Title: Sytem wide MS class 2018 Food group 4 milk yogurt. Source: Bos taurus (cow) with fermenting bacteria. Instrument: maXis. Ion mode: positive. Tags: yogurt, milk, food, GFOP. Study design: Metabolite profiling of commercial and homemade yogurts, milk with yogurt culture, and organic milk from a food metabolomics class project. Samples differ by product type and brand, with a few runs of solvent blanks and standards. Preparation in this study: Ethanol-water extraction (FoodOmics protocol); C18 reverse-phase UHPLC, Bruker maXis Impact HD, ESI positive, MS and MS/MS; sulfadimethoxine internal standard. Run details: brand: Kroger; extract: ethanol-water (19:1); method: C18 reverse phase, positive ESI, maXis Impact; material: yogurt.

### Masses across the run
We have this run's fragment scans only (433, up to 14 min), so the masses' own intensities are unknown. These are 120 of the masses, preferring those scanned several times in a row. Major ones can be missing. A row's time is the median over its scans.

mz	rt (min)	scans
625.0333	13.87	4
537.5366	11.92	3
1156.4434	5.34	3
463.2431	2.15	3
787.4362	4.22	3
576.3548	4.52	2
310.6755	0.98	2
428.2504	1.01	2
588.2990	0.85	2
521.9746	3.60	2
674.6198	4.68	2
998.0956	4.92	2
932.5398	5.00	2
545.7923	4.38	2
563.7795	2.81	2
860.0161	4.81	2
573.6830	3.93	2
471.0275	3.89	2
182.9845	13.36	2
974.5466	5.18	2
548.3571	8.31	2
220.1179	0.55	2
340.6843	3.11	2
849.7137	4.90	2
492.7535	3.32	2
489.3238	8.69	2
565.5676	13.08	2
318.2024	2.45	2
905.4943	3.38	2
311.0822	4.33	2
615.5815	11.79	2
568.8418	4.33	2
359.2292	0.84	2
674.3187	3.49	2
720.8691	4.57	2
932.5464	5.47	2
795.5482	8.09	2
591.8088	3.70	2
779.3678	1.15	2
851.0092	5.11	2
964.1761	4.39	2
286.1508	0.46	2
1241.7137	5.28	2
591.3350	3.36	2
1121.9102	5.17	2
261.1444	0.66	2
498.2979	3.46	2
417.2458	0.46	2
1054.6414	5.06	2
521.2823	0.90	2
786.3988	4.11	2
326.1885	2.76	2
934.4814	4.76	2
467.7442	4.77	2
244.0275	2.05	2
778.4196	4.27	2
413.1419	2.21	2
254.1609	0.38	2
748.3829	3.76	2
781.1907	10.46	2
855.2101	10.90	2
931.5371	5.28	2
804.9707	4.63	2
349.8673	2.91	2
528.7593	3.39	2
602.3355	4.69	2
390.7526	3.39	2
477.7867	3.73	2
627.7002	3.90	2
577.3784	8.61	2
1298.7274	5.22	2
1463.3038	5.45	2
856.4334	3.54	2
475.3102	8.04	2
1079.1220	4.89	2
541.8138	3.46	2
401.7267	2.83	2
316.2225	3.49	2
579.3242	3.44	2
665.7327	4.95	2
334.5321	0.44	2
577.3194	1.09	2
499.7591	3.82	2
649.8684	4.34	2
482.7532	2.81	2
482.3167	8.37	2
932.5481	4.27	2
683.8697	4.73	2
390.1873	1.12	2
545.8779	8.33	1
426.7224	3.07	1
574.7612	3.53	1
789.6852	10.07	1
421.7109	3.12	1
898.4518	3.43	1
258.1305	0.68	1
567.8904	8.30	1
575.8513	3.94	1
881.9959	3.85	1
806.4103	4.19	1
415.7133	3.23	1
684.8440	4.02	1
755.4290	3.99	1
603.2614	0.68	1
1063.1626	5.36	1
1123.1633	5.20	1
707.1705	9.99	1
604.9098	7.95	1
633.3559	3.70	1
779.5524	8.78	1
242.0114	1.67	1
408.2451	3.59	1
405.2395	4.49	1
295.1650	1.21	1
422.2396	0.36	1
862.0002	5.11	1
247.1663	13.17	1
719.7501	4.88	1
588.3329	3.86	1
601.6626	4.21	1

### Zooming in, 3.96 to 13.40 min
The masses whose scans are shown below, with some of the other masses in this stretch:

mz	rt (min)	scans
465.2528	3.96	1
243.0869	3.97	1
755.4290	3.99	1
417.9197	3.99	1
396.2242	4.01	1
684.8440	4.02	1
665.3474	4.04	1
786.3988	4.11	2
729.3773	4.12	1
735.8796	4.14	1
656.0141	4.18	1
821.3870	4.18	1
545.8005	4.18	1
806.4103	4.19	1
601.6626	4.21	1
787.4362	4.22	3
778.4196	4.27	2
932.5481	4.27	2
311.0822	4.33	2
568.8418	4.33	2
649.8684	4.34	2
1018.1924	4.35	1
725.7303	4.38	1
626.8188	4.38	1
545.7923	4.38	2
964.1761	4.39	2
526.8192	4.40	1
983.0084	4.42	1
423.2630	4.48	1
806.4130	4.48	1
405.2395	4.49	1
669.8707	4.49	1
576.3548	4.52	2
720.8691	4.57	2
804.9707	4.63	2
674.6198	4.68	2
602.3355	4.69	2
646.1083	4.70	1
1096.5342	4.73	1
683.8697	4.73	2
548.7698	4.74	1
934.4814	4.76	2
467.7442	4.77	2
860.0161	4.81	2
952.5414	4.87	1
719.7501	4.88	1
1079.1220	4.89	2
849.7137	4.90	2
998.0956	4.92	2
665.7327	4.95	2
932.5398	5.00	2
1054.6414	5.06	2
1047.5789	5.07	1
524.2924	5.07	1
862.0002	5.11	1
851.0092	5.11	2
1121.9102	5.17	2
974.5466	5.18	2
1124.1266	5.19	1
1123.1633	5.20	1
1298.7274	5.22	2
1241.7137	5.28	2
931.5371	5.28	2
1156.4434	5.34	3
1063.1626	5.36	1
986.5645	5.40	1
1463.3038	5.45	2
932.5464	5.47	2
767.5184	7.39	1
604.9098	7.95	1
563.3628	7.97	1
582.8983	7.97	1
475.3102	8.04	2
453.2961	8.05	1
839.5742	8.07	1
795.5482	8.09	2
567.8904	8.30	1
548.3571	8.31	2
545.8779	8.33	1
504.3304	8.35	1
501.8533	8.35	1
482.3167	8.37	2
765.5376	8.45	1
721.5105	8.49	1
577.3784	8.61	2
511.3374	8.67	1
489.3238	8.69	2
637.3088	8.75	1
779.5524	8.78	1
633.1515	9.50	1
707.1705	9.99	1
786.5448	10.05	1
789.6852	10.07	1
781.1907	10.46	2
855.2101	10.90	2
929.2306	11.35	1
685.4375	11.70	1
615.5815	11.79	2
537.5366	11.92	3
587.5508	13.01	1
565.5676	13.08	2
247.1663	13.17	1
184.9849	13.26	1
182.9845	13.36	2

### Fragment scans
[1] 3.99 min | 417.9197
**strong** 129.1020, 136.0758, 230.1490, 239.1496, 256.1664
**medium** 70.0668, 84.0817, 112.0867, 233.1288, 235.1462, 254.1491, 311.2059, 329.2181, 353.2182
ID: By mass alone: 136.0758 C8H10NO+, 112.0867 C5H10N3+. Often a marker: 136.0758 (tyrosine immonium); isomers are possible. No formula scored well. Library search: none.

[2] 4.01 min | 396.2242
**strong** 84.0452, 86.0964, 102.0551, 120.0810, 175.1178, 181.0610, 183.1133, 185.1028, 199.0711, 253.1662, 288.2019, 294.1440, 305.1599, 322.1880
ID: Losses from the precursor: C3H9NO2 to 305.1599. By mass alone: 120.0810 C8H10N+, 102.0551 C4H8NO2+, 86.0964 C5H12N+, 84.0452 C4H6NO+. Often a marker: 120.0810 (phenylalanine immonium), 86.0964 (leucine or isoleucine immonium), 84.0452 (glutamate or glutamine fragment); isomers are possible. No formula scored well. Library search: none.

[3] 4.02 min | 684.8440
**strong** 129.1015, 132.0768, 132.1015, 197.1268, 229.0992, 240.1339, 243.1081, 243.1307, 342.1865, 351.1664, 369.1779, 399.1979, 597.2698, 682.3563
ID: No formula scored well. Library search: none.

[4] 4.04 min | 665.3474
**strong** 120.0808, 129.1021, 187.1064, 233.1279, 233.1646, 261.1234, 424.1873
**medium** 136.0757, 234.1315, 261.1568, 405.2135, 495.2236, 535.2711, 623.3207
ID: By mass alone: 136.0757 C8H10NO+, 120.0808 C8H10N+. Often a marker: 136.0757 (tyrosine immonium), 120.0808 (phenylalanine immonium); isomers are possible. No formula scored well. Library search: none.

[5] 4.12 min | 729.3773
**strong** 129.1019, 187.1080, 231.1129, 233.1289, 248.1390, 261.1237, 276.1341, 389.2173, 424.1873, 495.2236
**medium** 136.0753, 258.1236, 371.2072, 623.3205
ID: No formula scored well. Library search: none.

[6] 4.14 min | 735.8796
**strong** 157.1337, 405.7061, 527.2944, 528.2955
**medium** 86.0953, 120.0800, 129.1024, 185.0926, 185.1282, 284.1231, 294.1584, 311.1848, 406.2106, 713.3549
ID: By mass alone: 157.1337 C8H17N2O+, 129.1024 C6H13N2O+. No formula scored well. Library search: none.

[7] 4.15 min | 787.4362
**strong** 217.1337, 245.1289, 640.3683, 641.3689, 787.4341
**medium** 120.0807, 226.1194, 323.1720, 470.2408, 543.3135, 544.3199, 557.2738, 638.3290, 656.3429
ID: [M+H]+ of C38H58N8O10; a weak lead is CC(C)CC(NC(=O)C(NC(=O)C(CO)NC(=O)C(CCC(N)=O)NC(=O)C1CCCN1C(=O)C1CCCN1C(=O)C(N)Cc1ccccc1)C(C)C)C(=O)O or something close to it.
Annotated peaks: 120.0807 C8H10N+; 217.1337 C13H17N2O+; 226.1194 C10H16N3O3+; 245.1289 C14H17N2O2+; 543.3135 C24H43N6O8+; 638.3290 C32H44N7O7+ (C6H15NO3 lost); 787.4341 C38H59N8O10+ precursor

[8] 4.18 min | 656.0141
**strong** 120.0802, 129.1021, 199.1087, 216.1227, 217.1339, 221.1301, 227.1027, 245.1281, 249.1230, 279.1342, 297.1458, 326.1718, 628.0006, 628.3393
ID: By mass alone: 120.0802 C8H10N+. Often a marker: 120.0802 (phenylalanine immonium); isomers are possible. No formula scored well. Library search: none.

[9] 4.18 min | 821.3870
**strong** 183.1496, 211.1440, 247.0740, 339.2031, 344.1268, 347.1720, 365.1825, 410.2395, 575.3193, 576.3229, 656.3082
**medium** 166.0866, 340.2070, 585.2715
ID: Likely formula C37H56N8O11S ([M+H]+, ion C37H57N8O11S+).
Ranked candidates for C37H56N8O11S [M+H]+: CCC(C)C(NC(=O)C1CCCN1C(=O)C(CCSC)NC(=O)C(N)CC(=O)O)C(=O)NC(CCC(N)=O)C(=O)NC(C)C(=O)NC(Cc1ccccc1)C(=O)O 0.21; CCC(C)C(NC(=O)C1CCCN1C(=O)C(CC(=O)O)NC(=O)C(N)CCSC)C(=O)NC(CCC(N)=O)C(=O)NC(C)C(=O)NC(Cc1ccccc1)C(=O)O (in silico) 0.07; other 0.72
Annotated peaks: 183.1496 C10H19N2O+

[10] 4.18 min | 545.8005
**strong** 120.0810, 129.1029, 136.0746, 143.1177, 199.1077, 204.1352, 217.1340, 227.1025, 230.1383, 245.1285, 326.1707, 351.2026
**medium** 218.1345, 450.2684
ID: By mass alone: 129.1029 C6H13N2O+, 120.0810 C8H10N+. Often a marker: 120.0810 (phenylalanine immonium); isomers are possible. No formula scored well. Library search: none.

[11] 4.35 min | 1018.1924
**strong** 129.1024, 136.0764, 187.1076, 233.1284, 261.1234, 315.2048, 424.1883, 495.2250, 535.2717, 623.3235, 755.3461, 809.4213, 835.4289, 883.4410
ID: By mass alone: 136.0764 C8H10NO+, 129.1024 C6H13N2O+. Often a marker: 136.0764 (tyrosine immonium); isomers are possible. No formula scored well. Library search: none.

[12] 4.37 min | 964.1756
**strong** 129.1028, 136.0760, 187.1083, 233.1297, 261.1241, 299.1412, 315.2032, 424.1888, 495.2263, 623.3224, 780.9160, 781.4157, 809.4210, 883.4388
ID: By mass alone: 136.0760 C8H10NO+, 129.1028 C6H13N2O+. Often a marker: 136.0760 (tyrosine immonium); isomers are possible. No formula scored well. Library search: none.

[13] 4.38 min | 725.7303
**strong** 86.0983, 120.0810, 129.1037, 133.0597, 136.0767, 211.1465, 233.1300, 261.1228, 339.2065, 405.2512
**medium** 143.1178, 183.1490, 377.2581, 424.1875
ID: By mass alone: 120.0810 C8H10N+. Often a marker: 120.0810 (phenylalanine immonium); isomers are possible. No formula scored well. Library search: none.

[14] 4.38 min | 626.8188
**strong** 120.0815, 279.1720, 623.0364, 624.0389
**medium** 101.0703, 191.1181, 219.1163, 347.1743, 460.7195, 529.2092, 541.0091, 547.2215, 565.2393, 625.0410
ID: By mass alone: 120.0815 C8H10N+, 101.0703 C4H9N2O+. Often a marker: 120.0815 (phenylalanine immonium); isomers are possible. No formula scored well. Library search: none.

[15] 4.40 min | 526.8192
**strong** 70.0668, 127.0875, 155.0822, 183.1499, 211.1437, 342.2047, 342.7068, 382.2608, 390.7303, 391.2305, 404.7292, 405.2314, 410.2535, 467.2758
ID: No formula scored well. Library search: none.

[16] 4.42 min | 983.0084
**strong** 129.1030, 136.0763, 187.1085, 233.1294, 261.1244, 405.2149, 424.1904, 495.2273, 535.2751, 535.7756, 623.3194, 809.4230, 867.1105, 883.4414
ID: By mass alone: 136.0763 C8H10NO+, 129.1030 C6H13N2O+. Often a marker: 136.0763 (tyrosine immonium); isomers are possible. No formula scored well. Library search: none.

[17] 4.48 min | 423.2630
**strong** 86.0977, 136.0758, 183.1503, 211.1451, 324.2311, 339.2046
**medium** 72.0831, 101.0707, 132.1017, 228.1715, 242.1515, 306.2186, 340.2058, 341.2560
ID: By mass alone: 136.0758 C8H10NO+, 101.0707 C4H9N2O+. Often a marker: 136.0758 (tyrosine immonium); isomers are possible. No formula scored well. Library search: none.

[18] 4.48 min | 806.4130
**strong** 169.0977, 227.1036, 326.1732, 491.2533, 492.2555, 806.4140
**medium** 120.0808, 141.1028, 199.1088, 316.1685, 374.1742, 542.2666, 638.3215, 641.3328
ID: By mass alone: 141.1028 C7H13N2O+, 120.0808 C8H10N+. No formula scored well. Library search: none.

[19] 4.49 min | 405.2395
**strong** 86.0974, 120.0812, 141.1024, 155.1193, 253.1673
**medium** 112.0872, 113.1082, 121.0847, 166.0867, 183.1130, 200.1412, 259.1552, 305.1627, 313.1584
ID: By mass alone: 166.0867 C9H12NO2+, 141.1024 C7H13N2O+, 120.0812 C8H10N+. Often a marker: 120.0812 (phenylalanine immonium); isomers are possible. Formula candidates: C22H33N2O5+, score 0.27. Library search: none.

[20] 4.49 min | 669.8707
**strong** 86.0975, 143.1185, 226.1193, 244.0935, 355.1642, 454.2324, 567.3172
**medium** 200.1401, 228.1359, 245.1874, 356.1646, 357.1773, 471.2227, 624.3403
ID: By mass alone: 143.1185 C7H15N2O+. No formula scored well. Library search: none.

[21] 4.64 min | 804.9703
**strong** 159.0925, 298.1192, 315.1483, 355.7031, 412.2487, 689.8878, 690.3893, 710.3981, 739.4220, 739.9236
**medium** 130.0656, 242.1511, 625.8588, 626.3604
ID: By mass alone: 130.0656 C9H8N+. Often a marker: 130.0656 (indole methylene); isomers are possible. No formula scored well. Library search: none.

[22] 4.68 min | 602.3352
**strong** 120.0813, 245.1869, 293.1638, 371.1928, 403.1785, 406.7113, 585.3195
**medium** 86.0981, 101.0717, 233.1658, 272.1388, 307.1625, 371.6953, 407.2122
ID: By mass alone: 120.0813 C8H10N+, 101.0717 C4H9N2O+. Often a marker: 120.0813 (phenylalanine immonium); isomers are possible. No formula scored well. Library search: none.

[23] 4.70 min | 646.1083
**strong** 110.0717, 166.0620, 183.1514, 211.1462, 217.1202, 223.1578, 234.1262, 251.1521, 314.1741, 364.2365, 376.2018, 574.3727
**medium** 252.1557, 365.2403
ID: No formula scored well. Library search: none.

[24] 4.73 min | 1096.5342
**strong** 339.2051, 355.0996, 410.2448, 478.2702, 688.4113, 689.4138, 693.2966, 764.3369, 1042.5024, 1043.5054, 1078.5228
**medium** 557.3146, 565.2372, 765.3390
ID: Losses from the precursor: H2O to 1078.5228, 3 H2O to 1042.5024. No formula scored well. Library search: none.

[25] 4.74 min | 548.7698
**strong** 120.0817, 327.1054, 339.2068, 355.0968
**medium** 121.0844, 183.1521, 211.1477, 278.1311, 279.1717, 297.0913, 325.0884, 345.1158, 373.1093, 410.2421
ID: No formula scored well. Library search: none.

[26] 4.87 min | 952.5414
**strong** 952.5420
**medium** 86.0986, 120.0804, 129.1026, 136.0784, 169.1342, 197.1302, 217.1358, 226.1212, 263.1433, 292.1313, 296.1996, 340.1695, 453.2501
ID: By mass alone: 169.1342 C9H17N2O+, 129.1026 C6H13N2O+, 120.0804 C8H10N+. Often a marker: 120.0804 (phenylalanine immonium); isomers are possible. No formula scored well. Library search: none.

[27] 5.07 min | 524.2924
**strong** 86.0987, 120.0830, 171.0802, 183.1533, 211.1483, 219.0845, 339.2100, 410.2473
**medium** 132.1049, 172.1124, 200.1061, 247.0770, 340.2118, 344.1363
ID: By mass alone: 172.1124 C12H14N+. No formula scored well. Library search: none.

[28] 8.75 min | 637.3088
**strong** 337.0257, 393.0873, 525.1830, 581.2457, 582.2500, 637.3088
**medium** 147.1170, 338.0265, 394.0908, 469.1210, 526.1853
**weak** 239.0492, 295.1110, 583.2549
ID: Ion formula probably C33H51O8P2+.
Ranked candidates for C33H50O8P2 [M+H]+: CC(C)(C)c1ccc(OP2(=O)OCC3(CO2)COP(=O)(Oc2ccc(C(C)(C)C)cc2C(C)(C)C)OC3)c(C(C)(C)C)c1 0.47; other 0.53
Annotated peaks: 147.1170 C11H15+; 337.0257 C18H10O5P+; 393.0873 C15H23O8P2+; 581.2457 C29H43O8P2+ (C4H8 lost); 637.3088 C33H51O8P2+ precursor

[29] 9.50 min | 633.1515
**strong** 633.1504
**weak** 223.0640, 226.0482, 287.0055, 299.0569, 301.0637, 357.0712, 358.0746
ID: Reads as siloxane background ion. A better scan would help confirm this.

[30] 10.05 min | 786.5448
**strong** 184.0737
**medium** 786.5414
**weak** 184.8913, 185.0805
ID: Ion formula probably C46H77NO7P+.
Annotated peaks: 184.0737 C5H15NO4P+; 185.0805 C9H13O4+; 786.5414 C46H77NO7P+ precursor

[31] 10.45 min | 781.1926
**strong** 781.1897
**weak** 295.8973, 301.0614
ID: Reads as siloxane background ion. A better scan would help confirm this.

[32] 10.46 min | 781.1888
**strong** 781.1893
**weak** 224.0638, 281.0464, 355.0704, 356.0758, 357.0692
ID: Reads as siloxane background ion. A better scan would help confirm this.

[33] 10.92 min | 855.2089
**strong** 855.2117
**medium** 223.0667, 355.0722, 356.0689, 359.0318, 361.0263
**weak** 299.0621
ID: Reads as siloxane background ion.

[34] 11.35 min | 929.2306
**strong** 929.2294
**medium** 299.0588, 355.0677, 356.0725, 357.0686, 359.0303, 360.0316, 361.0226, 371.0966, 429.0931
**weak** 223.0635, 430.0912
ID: Reads as siloxane background ion.

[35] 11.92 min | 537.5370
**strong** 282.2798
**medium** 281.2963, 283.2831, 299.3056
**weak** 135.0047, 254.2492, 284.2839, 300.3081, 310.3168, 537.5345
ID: [M+H]+ of C34H68N2O2; a weak lead is N-[2-(hexadecanoylamino)ethyl]hexadecanamide, CCCCCCCCCCCCCCCC(=O)NCCNC(=O)CCCCCCCCCCCCCCC or something close to it.
Annotated peaks: 281.2963 C18H37N2+; 282.2798 C18H36NO+; 299.3056 C18H39N2O+; 537.5345 C34H69N2O2+ precursor

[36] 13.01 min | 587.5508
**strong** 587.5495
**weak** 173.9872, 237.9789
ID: Composition C36H72N2NaO2+; not identified further. Another ion of the same compound would help confirm this.

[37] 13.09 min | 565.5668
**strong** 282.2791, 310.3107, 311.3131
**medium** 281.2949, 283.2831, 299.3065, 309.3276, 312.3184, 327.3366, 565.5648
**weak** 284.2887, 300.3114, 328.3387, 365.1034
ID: [M+H]+ of C36H72N2O2; probably N-[2-(hexadecanoylamino)ethyl]octadecanamide, CCCCCCCCCCCCCCCCCC(=O)NCCNC(=O)CCCCCCCCCCCCCCC or a near isomer.
Annotated peaks: 281.2949 C18H37N2+; 282.2791 C18H36NO+; 299.3065 C18H39N2O+; 309.3276 C20H41N2+; 310.3107 C20H40NO+; 327.3366 C20H43N2O+; 565.5648 C36H73N2O2+ precursor

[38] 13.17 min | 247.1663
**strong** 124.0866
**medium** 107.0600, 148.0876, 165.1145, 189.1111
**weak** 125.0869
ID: Ion formula probably C12H19N6+.
Annotated peaks: 107.0600 C6H7N2+ (C6H12N4 lost); 124.0866 C6H10N3+ (C6H9N3 lost); 148.0876 C8H10N3+ (C4H9N3 lost); 165.1145 C8H13N4+ (C4H6N2 lost)

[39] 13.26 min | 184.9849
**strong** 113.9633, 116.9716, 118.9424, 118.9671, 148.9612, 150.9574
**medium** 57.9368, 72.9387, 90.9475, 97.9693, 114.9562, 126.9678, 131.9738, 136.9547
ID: Reads as inorganic or metal-containing ion.

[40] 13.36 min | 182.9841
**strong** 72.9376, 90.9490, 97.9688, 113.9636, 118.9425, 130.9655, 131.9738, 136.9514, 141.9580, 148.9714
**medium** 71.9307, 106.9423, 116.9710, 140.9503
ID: Reads as inorganic or metal-containing ion.

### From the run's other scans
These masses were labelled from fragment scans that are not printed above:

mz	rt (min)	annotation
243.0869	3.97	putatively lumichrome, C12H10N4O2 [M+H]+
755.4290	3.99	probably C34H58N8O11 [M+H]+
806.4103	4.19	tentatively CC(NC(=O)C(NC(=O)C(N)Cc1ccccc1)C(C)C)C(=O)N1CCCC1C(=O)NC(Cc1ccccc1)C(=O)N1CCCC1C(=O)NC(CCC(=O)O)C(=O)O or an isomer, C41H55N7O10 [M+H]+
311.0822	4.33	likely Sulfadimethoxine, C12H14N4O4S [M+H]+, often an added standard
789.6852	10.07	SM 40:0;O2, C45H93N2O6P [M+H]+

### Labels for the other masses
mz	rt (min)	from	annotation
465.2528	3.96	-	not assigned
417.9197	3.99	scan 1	not assigned
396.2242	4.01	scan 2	not assigned
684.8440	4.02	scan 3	not assigned
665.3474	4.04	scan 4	not assigned
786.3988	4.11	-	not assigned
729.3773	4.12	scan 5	not assigned
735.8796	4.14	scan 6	not assigned
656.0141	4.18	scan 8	not assigned
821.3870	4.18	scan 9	probably C37H56N8O11S [M+H]+
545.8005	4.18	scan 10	not assigned
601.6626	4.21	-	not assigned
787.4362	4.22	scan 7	tentatively CC(C)CC(NC(=O)C(NC(=O)C(CO)NC(=O)C(CCC(N)=O)NC(=O)C1CCCN1C(=O)C1CCCN1C(=O)C(N)Cc1ccccc1)C(C)C)C(=O)O or an isomer, C38H58N8O10 [M+H]+
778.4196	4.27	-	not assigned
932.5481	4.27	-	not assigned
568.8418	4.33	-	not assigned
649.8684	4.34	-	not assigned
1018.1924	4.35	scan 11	not assigned
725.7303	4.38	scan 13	not assigned
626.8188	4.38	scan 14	not assigned
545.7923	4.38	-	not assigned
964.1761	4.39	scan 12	not assigned
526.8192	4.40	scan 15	not assigned
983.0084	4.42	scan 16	not assigned
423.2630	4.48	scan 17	not assigned
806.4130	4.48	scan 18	not assigned
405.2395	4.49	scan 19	not assigned
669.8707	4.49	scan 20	not assigned
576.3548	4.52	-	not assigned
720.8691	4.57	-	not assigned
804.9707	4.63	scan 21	not assigned
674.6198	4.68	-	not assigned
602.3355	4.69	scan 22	not assigned
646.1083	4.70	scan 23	not assigned
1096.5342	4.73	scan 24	not assigned
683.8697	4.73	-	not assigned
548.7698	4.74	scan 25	not assigned
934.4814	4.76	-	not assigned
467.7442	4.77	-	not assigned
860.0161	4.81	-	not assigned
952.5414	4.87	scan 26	not assigned
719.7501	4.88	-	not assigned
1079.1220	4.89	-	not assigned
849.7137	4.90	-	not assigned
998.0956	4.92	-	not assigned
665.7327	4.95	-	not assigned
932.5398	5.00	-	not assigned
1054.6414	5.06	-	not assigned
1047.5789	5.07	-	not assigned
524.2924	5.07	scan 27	not assigned
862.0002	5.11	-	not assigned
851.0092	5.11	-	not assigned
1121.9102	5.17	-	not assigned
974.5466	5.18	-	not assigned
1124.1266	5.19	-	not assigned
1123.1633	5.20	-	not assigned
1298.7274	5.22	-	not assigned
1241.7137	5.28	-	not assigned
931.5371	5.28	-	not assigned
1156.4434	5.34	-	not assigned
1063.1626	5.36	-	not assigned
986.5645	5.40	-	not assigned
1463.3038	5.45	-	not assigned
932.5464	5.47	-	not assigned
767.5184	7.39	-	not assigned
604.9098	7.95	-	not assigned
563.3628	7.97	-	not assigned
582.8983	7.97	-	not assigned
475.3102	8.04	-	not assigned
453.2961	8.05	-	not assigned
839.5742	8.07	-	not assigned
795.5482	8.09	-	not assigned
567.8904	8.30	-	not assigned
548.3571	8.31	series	probably a PEG-type polymer or detergent, one of a series 44.026 Da apart in neutral mass
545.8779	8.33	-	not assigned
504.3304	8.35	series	probably a PEG-type polymer or detergent, one of a series 44.026 Da apart in neutral mass
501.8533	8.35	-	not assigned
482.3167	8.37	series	probably a PEG-type polymer or detergent, one of a series 44.026 Da apart in neutral mass
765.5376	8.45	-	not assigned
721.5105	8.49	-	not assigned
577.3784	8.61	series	probably a PEG-type polymer or detergent, one of a series 44.026 Da apart in neutral mass
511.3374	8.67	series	probably a PEG-type polymer or detergent, one of a series 44.026 Da apart in neutral mass
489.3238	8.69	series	probably a PEG-type polymer or detergent, one of a series 44.026 Da apart in neutral mass
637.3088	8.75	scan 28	tentatively C33H51O8P2+
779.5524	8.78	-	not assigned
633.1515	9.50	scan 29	probably a siloxane background ion
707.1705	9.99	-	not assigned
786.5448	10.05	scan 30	tentatively C46H77NO7P+
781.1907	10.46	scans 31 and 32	probably a siloxane background ion
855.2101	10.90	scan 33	probably a siloxane background ion
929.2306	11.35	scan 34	probably a siloxane background ion
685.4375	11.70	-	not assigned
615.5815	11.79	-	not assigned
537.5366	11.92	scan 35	tentatively N-[2-(hexadecanoylamino)ethyl]hexadecanamide or an isomer, C34H68N2O2 [M+H]+, usually a lab contaminant
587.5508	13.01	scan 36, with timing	probably [M+Na]+ of the molecule that gives 565.5676 (likely N-[2-(hexadecanoylamino)ethyl]octadecanamide or an isomer), usually a lab contaminant
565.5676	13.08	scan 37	likely N-[2-(hexadecanoylamino)ethyl]octadecanamide or an isomer, C36H72N2O2 [M+H]+, usually a lab contaminant
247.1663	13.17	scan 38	tentatively C12H19N6+
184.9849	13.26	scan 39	probably an inorganic or metal-containing ion
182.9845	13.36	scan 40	probably an inorganic or metal-containing ion

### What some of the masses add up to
- At 13.08 min, 2 masses probably come from one molecule, likely N-[2-(hexadecanoylamino)ethyl]octadecanamide or an isomer (C36H72N2O2), usually a lab contaminant: 565.5676 [M+H]+ and 587.5508 [M+Na]+.